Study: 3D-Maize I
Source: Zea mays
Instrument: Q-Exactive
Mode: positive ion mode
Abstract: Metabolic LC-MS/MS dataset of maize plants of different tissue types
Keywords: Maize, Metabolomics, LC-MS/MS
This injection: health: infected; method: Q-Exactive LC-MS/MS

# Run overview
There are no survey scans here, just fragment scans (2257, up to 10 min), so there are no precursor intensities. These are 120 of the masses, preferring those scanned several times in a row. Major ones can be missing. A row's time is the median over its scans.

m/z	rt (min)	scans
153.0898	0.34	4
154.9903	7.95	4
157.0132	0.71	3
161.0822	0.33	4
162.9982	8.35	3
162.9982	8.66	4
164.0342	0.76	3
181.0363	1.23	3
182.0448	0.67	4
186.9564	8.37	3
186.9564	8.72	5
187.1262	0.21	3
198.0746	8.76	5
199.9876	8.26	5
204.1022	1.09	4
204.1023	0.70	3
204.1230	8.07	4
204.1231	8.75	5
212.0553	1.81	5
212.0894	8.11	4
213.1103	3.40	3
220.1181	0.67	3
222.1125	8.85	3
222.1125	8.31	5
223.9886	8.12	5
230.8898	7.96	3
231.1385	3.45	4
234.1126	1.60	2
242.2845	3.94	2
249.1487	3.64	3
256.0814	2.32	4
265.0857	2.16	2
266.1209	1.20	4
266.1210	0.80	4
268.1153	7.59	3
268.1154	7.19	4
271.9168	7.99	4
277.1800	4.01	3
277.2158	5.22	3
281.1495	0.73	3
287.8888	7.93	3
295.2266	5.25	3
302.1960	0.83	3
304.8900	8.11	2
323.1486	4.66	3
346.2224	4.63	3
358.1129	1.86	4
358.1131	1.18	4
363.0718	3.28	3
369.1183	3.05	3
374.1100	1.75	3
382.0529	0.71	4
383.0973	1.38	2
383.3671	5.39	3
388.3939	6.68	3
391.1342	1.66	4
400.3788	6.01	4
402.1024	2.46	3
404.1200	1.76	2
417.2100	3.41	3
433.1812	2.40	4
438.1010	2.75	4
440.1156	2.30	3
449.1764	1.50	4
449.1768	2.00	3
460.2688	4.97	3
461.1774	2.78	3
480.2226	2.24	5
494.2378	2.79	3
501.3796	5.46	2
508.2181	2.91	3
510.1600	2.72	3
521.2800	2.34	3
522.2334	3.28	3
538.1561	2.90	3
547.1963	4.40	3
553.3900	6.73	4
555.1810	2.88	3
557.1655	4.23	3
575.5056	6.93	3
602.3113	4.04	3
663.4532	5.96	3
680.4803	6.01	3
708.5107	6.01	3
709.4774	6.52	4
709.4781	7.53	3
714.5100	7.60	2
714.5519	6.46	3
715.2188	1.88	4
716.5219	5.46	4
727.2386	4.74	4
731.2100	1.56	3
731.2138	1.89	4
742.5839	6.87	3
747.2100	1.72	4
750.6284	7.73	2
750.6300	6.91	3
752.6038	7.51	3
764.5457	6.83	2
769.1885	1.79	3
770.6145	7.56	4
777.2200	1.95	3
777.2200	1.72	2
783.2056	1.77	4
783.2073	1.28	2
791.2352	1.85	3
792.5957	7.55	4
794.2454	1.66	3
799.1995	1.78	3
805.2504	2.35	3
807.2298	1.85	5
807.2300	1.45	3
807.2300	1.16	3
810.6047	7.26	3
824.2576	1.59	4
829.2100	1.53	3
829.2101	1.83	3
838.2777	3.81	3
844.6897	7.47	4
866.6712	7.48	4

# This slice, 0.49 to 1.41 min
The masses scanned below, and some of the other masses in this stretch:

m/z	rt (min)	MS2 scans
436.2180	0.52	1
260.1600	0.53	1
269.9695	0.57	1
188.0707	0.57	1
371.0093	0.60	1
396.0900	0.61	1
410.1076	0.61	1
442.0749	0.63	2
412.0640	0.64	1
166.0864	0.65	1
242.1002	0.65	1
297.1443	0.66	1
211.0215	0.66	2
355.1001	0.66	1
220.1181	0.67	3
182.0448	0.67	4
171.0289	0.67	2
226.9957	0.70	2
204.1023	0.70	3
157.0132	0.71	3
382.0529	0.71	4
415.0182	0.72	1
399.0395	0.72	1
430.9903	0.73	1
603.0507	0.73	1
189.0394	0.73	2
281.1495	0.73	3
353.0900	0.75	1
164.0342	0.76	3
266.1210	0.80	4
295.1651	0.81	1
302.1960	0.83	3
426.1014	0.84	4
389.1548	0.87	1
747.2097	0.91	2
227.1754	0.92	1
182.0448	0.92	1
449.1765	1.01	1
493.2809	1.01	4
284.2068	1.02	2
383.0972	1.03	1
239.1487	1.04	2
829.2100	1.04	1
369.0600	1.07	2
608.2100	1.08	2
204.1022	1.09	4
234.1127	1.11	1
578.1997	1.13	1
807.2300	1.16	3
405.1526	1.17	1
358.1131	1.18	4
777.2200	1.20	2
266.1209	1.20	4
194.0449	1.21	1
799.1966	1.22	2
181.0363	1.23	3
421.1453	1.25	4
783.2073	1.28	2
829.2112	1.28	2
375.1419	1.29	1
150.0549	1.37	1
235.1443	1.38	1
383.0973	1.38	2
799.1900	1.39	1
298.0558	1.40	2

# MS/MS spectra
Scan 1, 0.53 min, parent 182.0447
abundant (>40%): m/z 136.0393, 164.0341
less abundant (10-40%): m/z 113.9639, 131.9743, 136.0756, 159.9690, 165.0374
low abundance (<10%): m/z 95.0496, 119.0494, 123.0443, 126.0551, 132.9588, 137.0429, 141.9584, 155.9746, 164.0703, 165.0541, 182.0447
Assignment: Likely DIBOA, O=C1C(O)Oc2ccccc2N1O (C8H7NO4, [M+H]+).
Ranked candidates for C8H7NO4 [M+H]+:
DIBOA, O=C1C(O)Oc2ccccc2N1O, p=0.74
O=C1Nc2ccc(O)cc2OC1O, p=0.04
not listed, p=0.22
Peak assignments:
182.0447 = precursor
164.0341 = C8H6NO3+ loss of H2O
136.0393 = C7H6NO2+ loss of CH2O2
123.0443 = C7H7O2+ loss of CHNO2

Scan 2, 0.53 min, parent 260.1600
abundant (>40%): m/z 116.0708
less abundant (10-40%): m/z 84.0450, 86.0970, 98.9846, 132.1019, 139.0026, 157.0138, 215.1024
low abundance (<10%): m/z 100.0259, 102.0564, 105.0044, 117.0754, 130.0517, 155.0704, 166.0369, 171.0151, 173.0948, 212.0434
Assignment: Tentative composition C11H22N3O4+.
Peak assignments:
215.1024 = C9H15N2O4+ loss of C2H7N
155.0704 = C8H11O3+
132.1019 = C6H14NO2+
116.0708 = C5H10NO2+
86.0970 = C5H12N+
84.0450 = C4H6NO+

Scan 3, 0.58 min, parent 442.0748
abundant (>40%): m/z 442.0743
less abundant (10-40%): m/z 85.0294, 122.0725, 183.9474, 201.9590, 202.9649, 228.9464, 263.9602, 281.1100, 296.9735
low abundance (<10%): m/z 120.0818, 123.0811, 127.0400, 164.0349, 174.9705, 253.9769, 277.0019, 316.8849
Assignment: Ion formula C16H21KNO11+; adduct and structure open. Likely class: Organooxygen compounds. This ion alone may not settle the call.
Peak assignments:
442.0743 = precursor
164.0349 = C8H6NO3+
127.0400 = C6H7O3+
123.0811 = C8H11O+
122.0725 = C8H10O+•
120.0818 = C8H10N+
85.0294 = C4H5O2+

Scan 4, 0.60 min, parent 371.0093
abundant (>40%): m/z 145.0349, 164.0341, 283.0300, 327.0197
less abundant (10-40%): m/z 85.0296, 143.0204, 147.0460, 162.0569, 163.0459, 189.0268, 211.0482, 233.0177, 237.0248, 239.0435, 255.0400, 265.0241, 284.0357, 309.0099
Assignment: Mass differences fit CO2 to 327.0197.

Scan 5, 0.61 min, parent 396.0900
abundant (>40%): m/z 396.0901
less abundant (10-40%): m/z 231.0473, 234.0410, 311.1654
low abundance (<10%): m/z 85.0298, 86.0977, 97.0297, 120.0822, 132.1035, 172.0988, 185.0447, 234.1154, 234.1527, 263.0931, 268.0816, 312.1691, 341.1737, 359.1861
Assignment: Tentative composition C15H19NNaO10+. This scan alone may not settle the call.

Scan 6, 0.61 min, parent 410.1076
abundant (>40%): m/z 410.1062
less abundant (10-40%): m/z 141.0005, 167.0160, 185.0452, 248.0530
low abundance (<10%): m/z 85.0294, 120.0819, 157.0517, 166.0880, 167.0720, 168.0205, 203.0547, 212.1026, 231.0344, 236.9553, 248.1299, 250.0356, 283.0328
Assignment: Tentative composition C16H21NNaO10+. This scan alone may not settle the call.
Ranked candidates for C16H21NO10 [M+Na]+:
COc1ccc2c(c1OC)OC(OC1OC(CO)C(O)C(O)C1O)C(=O)N2, p=0.26
not listed, p=0.74
Peak assignments:
410.1062 = precursor
250.0356 = C11H8NO6+
248.0530 = C10H11NNaO5+
203.0547 = C8H11O6+
185.0452 = C8H9O5+
157.0517 = C10H7NO+•
120.0819 = C8H10N+
85.0294 = C4H5O2+

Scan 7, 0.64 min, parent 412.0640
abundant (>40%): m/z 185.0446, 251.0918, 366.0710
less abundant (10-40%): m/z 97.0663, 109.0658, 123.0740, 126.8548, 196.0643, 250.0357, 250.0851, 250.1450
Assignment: Formula candidates: C13H19NO12P+, score 0.11.

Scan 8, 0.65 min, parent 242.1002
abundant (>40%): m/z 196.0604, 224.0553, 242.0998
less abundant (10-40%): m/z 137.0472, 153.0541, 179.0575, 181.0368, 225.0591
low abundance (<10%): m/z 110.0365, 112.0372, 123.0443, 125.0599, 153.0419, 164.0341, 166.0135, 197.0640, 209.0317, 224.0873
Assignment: Tentative composition C9H17NNaO5+. Much of the strong signal is not assigned to this ion.

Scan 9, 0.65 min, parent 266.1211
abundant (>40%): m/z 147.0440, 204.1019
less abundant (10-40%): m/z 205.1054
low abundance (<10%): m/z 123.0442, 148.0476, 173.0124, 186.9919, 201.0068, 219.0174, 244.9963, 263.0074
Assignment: Formula candidates: C14H20NO2S+, score 0.70. Top candidate: [M+H]+ of C14H19NO2S. Assuming C14H20NO2S+: assigned product ions: 204.1019 C12H14NO2+, 147.0440 C9H7O2+.

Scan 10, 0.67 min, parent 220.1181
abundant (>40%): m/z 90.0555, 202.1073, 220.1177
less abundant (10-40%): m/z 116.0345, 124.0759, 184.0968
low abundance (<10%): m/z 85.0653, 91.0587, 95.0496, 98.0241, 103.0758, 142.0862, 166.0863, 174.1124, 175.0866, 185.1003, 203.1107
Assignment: Level 2: pantothenic acid | C9H17NO5 | [M+H]+ | CC(C)(CO)C(O)C(=O)NCCC(=O)O.
Peak assignments:
220.1177 = precursor
202.1073 = C9H16NO4+ loss of H2O
184.0968 = C9H14NO3+ loss of 2 H2O
174.1124 = C8H16NO3+ loss of CH2O2
166.0863 = C9H12NO2+ loss of 3 H2O
142.0862 = C7H12NO2+ loss of C2H6O3
124.0759 = C7H10NO+
116.0345 = C4H6NO3+ (piece *C(=O)NCCC(=O)O)
103.0758 = C5H11O2+ (piece *C(O)C(C)(C)CO)
98.0241 = C4H4NO2+
95.0496 = C6H7O+
90.0555 = C3H8NO2+
85.0653 = C5H9O+

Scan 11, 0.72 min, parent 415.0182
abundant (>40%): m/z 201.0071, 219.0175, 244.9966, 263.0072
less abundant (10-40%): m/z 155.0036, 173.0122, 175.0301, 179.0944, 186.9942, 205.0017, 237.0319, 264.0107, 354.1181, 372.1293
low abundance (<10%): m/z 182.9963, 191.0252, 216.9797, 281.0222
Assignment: Reads as metal adduct ion.

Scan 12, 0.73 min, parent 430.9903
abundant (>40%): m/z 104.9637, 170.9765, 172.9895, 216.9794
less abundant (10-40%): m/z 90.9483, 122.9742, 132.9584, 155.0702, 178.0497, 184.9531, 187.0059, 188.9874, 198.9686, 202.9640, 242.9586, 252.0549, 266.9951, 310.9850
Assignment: Formula candidates: C13H14NaO11P2+, score 0.08.

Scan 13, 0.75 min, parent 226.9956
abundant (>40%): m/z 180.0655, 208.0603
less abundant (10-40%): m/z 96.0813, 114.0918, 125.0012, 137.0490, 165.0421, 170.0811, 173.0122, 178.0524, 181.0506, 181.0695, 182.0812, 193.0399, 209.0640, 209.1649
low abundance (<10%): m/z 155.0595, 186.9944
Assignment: Unassigned.

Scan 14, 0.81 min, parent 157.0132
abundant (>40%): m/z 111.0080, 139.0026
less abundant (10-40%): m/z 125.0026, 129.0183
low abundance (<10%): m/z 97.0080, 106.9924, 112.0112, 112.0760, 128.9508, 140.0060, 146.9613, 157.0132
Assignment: Ion formula C6H5O5+; adduct and structure open. This scan alone may not settle the call.
Peak assignments:
157.0132 = precursor
129.0183 = C5H5O4+ loss of CO
111.0080 = C5H3O3+ loss of CH2O2

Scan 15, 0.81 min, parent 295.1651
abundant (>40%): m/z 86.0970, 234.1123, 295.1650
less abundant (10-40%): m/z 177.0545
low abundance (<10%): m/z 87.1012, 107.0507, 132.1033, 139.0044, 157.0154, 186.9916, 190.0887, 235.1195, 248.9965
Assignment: Tentative composition C15H23N2O4+.
Peak assignments:
295.1650 = precursor
234.1123 = C13H16NO3+ loss of C2H7NO
177.0545 = C10H9O3+
86.0970 = C5H12N+

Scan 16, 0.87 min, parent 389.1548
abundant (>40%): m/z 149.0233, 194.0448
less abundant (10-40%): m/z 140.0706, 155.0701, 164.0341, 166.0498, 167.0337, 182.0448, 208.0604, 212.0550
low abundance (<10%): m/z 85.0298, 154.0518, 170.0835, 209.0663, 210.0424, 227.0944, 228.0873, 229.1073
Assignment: Low-mass fragments fit 140.0706 C7H10NO2+. Formula candidates: C16H25N2O9+, score 0.42.

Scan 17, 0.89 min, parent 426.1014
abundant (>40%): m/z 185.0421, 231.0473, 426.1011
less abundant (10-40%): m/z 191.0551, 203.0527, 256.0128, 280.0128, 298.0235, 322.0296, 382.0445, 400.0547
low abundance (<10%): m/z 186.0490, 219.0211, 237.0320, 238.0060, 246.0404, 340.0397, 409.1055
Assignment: C16H21NNaO11+; most likely C16H21NO11 as [M+Na]+. No structure assigned. This scan alone may not settle the call.
Ranked candidates for C16H21NO11 [M+Na]+:
COc1ccc2c(c1OC)OC(OC1OC(CO)C(O)C(O)C1O)C(=O)N2O, p=0.38
COc1ccc2c(c1)OC(O)(C1(O)C(O)OC(CO)C(O)C1O)C(=O)N2OC, p=0.04
COc1cc2c(cc1OC)N(O)C(=O)C(OC1OC(CO)C(O)C(O)C1O)O2 (in silico), p=0.03
COc1c(CO)ccc2c1OC(OC1OC(CO)C(O)C(O)C1O)C(=O)N2O, p=0.03
not listed, p=0.52
Peak assignments:
426.1011 = precursor
322.0296 = C12H11NaO9+•
231.0473 = C7H12NaO7+
203.0527 = C6H12NaO6+
191.0551 = C7H11O6+
185.0421 = C6H10NaO5+

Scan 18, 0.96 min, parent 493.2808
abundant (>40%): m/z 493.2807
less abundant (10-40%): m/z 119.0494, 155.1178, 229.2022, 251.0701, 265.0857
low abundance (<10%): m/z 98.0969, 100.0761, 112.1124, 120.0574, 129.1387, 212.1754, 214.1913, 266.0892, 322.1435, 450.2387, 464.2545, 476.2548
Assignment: [M+H]+ of C28H36N4O4; a weak lead is O=C1C2c3cc(ccc3OC2c2ccc(O)cc2)C2CC(O)=NCCCN1CCCCNCCCN2 or something close to it.
Ranked candidates for C28H36N4O4 [M+H]+:
O=C1C2c3cc(ccc3OC2c2ccc(O)cc2)C2CC(O)=NCCCN1CCCCNCCCN2, p=0.35
O=C1CC2NCCCNCCCCN(CCCN1)C(=O)C=Cc1ccc(O)c(c1)Oc1ccc2cc1, p=0.12
O=C1CC2NCCCNCCCCN(CCCN1)C(=O)C1c3c(cccc32)OC1c1ccc(O)cc1, p=0.11
O=C1CC2NCCCCNCCCN(CCCN1)C(=O)C1c3cc2ccc3OC1c1ccc(O)cc1, p=0.06
not listed, p=0.36
Peak assignments:
493.2807 = precursor
476.2548 = C28H34N3O4+ loss of NH3
464.2545 = C27H34N3O4+ loss of CH3N
450.2387 = C26H32N3O4+ loss of C2H5N
322.1435 = C20H20NO3+
265.0857 = C17H13O3+
251.0701 = C16H11O3+
229.2022 = C11H25N4O+
214.1913 = C11H24N3O+
212.1754 = C11H22N3O+
155.1178 = C8H15N2O+
129.1387 = C7H17N2+
120.0574 = C8H8O+•
119.0494 = C8H7O+
112.1124 = C7H14N+
100.0761 = C5H10NO+
98.0969 = C6H12N+

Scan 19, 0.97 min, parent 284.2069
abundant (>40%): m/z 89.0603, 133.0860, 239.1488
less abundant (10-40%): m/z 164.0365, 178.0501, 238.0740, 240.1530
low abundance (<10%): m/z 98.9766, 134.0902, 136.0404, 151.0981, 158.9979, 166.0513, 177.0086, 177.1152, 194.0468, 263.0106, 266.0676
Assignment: Tentatively 3,6,9,12,15-Pentaoxaheptadecan-1-ol, CCOCCOCCOCCOCCOCCO (C12H26O6, [M+NH4]+). This scan alone may not settle the call.
Ranked candidates for C12H26O6 [M+NH4]+:
3,6,9,12,15-Pentaoxaheptadecan-1-ol, CCOCCOCCOCCOCCOCCO, p=0.50
not listed, p=0.50
Peak assignments:
239.1488 = C10H23O6+ loss of C2H7N
133.0860 = C6H13O3+
89.0603 = C4H9O2+

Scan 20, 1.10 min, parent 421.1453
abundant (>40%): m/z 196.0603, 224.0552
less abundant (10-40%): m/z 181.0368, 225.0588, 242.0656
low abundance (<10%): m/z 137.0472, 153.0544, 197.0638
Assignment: [M+NH4]+ of C16H21NO11; probably COc1ccc2c(c1OC)OC(OC1OC(CO)C(O)C(O)C1O)C(=O)N2O or a near isomer.
Peak assignments:
242.0656 = C10H12NO6+
224.0552 = C10H10NO5+
196.0603 = C9H10NO4+
181.0368 = C8H7NO4+•
153.0544 = C8H9O3+

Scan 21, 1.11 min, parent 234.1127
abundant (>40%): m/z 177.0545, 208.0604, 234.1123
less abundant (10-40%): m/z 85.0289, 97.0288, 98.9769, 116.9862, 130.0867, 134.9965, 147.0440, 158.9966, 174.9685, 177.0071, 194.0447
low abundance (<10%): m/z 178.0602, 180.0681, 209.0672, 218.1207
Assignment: Tentative composition C13H16NO3+.

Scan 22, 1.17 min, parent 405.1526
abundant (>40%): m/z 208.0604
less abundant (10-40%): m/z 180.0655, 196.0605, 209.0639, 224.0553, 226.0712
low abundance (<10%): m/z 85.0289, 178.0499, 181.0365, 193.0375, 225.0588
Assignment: Tentative composition C16H25N2O10+.
Ranked candidates for C16H21NO10 [M+NH4]+:
COc1ccc2c(c1OC)OC(OC1OC(CO)C(O)C(O)C1O)C(=O)N2, p=0.38
CON1C(=O)C(OC2OC(CO)C(O)C(O)C2O)Oc2cc(CO)ccc21, p=0.05
not listed, p=0.57
Peak assignments:
226.0712 = C10H12NO5+
224.0553 = C10H10NO5+
208.0604 = C10H10NO4+
196.0605 = C9H10NO4+
180.0655 = C9H10NO3+
178.0499 = C9H8NO3+

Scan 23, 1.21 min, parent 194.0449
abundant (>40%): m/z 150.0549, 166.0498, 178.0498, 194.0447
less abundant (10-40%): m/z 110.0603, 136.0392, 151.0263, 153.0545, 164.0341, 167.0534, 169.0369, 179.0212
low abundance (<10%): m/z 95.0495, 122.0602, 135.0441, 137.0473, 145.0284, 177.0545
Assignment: Ion formula C9H8NO4+; adduct and structure open.
Peak assignments:
194.0447 = precursor
179.0212 = C8H5NO4+•
169.0369 = C7H7NO4+•
166.0498 = C8H8NO3+ loss of CO
164.0341 = C8H6NO3+ loss of CH2O
151.0263 = C7H5NO3+•
150.0549 = C8H8NO2+ loss of CO2
136.0392 = C7H6NO2+ loss of C2H2O2
135.0441 = C8H7O2+ loss of CHNO2
122.0602 = C7H8NO+ loss of C2O3
110.0603 = C6H8NO+ loss of C3O3
95.0495 = C6H7O+ loss of C3HNO3

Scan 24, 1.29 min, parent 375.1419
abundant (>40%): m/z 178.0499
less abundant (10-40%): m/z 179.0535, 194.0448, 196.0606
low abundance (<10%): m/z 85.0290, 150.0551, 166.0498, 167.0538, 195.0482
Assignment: [M+NH4]+ of C15H19NO9; probably HMBOA + O-Hex, COc1ccc2c(c1)OC(OC1OC(CO)C(O)C(O)C1O)C(=O)N2 or a near isomer.
Peak assignments:
196.0606 = C9H10NO4+
194.0448 = C9H8NO4+
178.0499 = C9H8NO3+
166.0498 = C8H8NO3+
150.0551 = C8H8NO2+

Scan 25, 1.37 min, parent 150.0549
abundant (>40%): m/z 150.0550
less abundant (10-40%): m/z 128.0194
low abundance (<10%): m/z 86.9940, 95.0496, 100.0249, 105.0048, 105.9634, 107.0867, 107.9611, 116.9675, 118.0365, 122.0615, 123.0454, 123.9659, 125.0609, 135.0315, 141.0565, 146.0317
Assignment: Ion formula C8H8NO2+; adduct and structure open. Possibly formed in the source.

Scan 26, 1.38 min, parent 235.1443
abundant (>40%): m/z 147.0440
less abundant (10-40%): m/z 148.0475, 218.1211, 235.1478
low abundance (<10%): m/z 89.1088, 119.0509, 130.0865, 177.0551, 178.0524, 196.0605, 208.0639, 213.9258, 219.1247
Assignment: Tentative composition C13H19N2O2+. This ion alone may not settle the call.
Peak assignments:
147.0440 = C9H7O2+ loss of C4H12N2
130.0865 = C6H12NO2+

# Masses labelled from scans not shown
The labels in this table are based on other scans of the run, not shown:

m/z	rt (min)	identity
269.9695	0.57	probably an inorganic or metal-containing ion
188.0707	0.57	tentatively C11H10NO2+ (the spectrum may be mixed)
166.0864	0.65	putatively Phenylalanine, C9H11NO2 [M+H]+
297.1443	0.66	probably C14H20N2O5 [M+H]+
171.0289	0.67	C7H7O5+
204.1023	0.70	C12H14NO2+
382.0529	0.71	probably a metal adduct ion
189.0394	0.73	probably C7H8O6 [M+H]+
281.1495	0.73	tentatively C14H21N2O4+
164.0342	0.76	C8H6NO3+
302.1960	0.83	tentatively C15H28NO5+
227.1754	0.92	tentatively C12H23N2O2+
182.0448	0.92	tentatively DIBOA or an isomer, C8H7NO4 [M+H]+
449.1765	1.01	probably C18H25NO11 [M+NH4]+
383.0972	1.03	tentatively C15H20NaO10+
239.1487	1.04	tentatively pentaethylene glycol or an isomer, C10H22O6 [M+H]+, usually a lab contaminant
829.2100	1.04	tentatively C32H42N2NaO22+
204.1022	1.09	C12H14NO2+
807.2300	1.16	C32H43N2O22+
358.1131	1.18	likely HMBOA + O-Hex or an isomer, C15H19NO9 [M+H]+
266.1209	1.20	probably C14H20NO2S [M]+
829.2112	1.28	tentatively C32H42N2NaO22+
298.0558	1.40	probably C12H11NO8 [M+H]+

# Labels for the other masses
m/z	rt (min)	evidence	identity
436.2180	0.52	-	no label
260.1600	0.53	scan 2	tentatively C11H22N3O4+
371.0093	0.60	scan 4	no label
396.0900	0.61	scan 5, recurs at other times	tentatively C15H19NNaO10+ (perhaps background, or a peak's tail)
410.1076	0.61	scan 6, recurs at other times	tentatively C16H21NNaO10+ (perhaps background, or a peak's tail)
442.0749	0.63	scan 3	probably C16H21KNO11+
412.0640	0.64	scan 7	no label
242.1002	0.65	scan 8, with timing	probably [M+Na]+ of the molecule that gives 220.1181 (putatively pantothenic acid)
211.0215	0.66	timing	probably [M+Na]+ of the molecule that gives 189.0394 (C7H8O6)
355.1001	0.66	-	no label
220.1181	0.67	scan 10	putatively pantothenic acid, C9H17NO5 [M+H]+
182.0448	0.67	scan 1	likely DIBOA, C8H7NO4 [M+H]+
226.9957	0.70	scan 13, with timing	probably [M+K]+ of the molecule that gives 189.0394 (C7H8O6)
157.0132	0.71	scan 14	probably C6H5O5+
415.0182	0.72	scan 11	probably a metal adduct ion
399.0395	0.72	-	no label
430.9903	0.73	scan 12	no label
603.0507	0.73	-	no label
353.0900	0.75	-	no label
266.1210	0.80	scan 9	no label
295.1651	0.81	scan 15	tentatively C15H23N2O4+
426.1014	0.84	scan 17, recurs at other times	probably C16H21NO11 [M+Na]+ (perhaps background, or a peak's tail)
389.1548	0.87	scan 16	no label
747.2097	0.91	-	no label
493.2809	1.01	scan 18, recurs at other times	tentatively O=C1C2c3cc(ccc3OC2c2ccc(O)cc2)C2CC(O)=NCCCN1CCCCNCCCN2 or an isomer, C28H36N4O4 [M+H]+ (perhaps background, or a peak's tail)
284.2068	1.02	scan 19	tentatively 3,6,9,12,15-Pentaoxaheptadecan-1-ol, C12H26O6 [M+NH4]+, usually a lab contaminant
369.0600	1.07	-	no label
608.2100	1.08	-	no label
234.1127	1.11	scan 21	tentatively C13H16NO3+
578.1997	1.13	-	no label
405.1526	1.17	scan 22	tentatively C16H25N2O10+
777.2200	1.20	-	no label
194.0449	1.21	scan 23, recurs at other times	C9H8NO4+ (perhaps background, or a peak's tail)
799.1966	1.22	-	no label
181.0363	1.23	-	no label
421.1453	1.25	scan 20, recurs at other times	likely COc1ccc2c(c1OC)OC(OC1OC(CO)C(O)C(O)C1O)C(=O)N2O or an isomer, C16H21NO11 [M+NH4]+ (perhaps background, or a peak's tail)
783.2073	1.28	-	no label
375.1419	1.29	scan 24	likely HMBOA + O-Hex or an isomer, C15H19NO9 [M+NH4]+
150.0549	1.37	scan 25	probably C8H8NO2+
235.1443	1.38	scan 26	tentatively C13H19N2O2+
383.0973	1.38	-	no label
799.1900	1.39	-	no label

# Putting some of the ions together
- At 0.67 min, 2 masses probably come from one molecule, putatively pantothenic acid (C9H17NO5): 220.1181 [M+H]+ and 242.1002 [M+Na]+.
- At 0.73 min, 3 masses probably come from one molecule, C7H8O6: 189.0394 [M+H]+, 211.0215 [M+Na]+ and 226.9957 [M+K]+.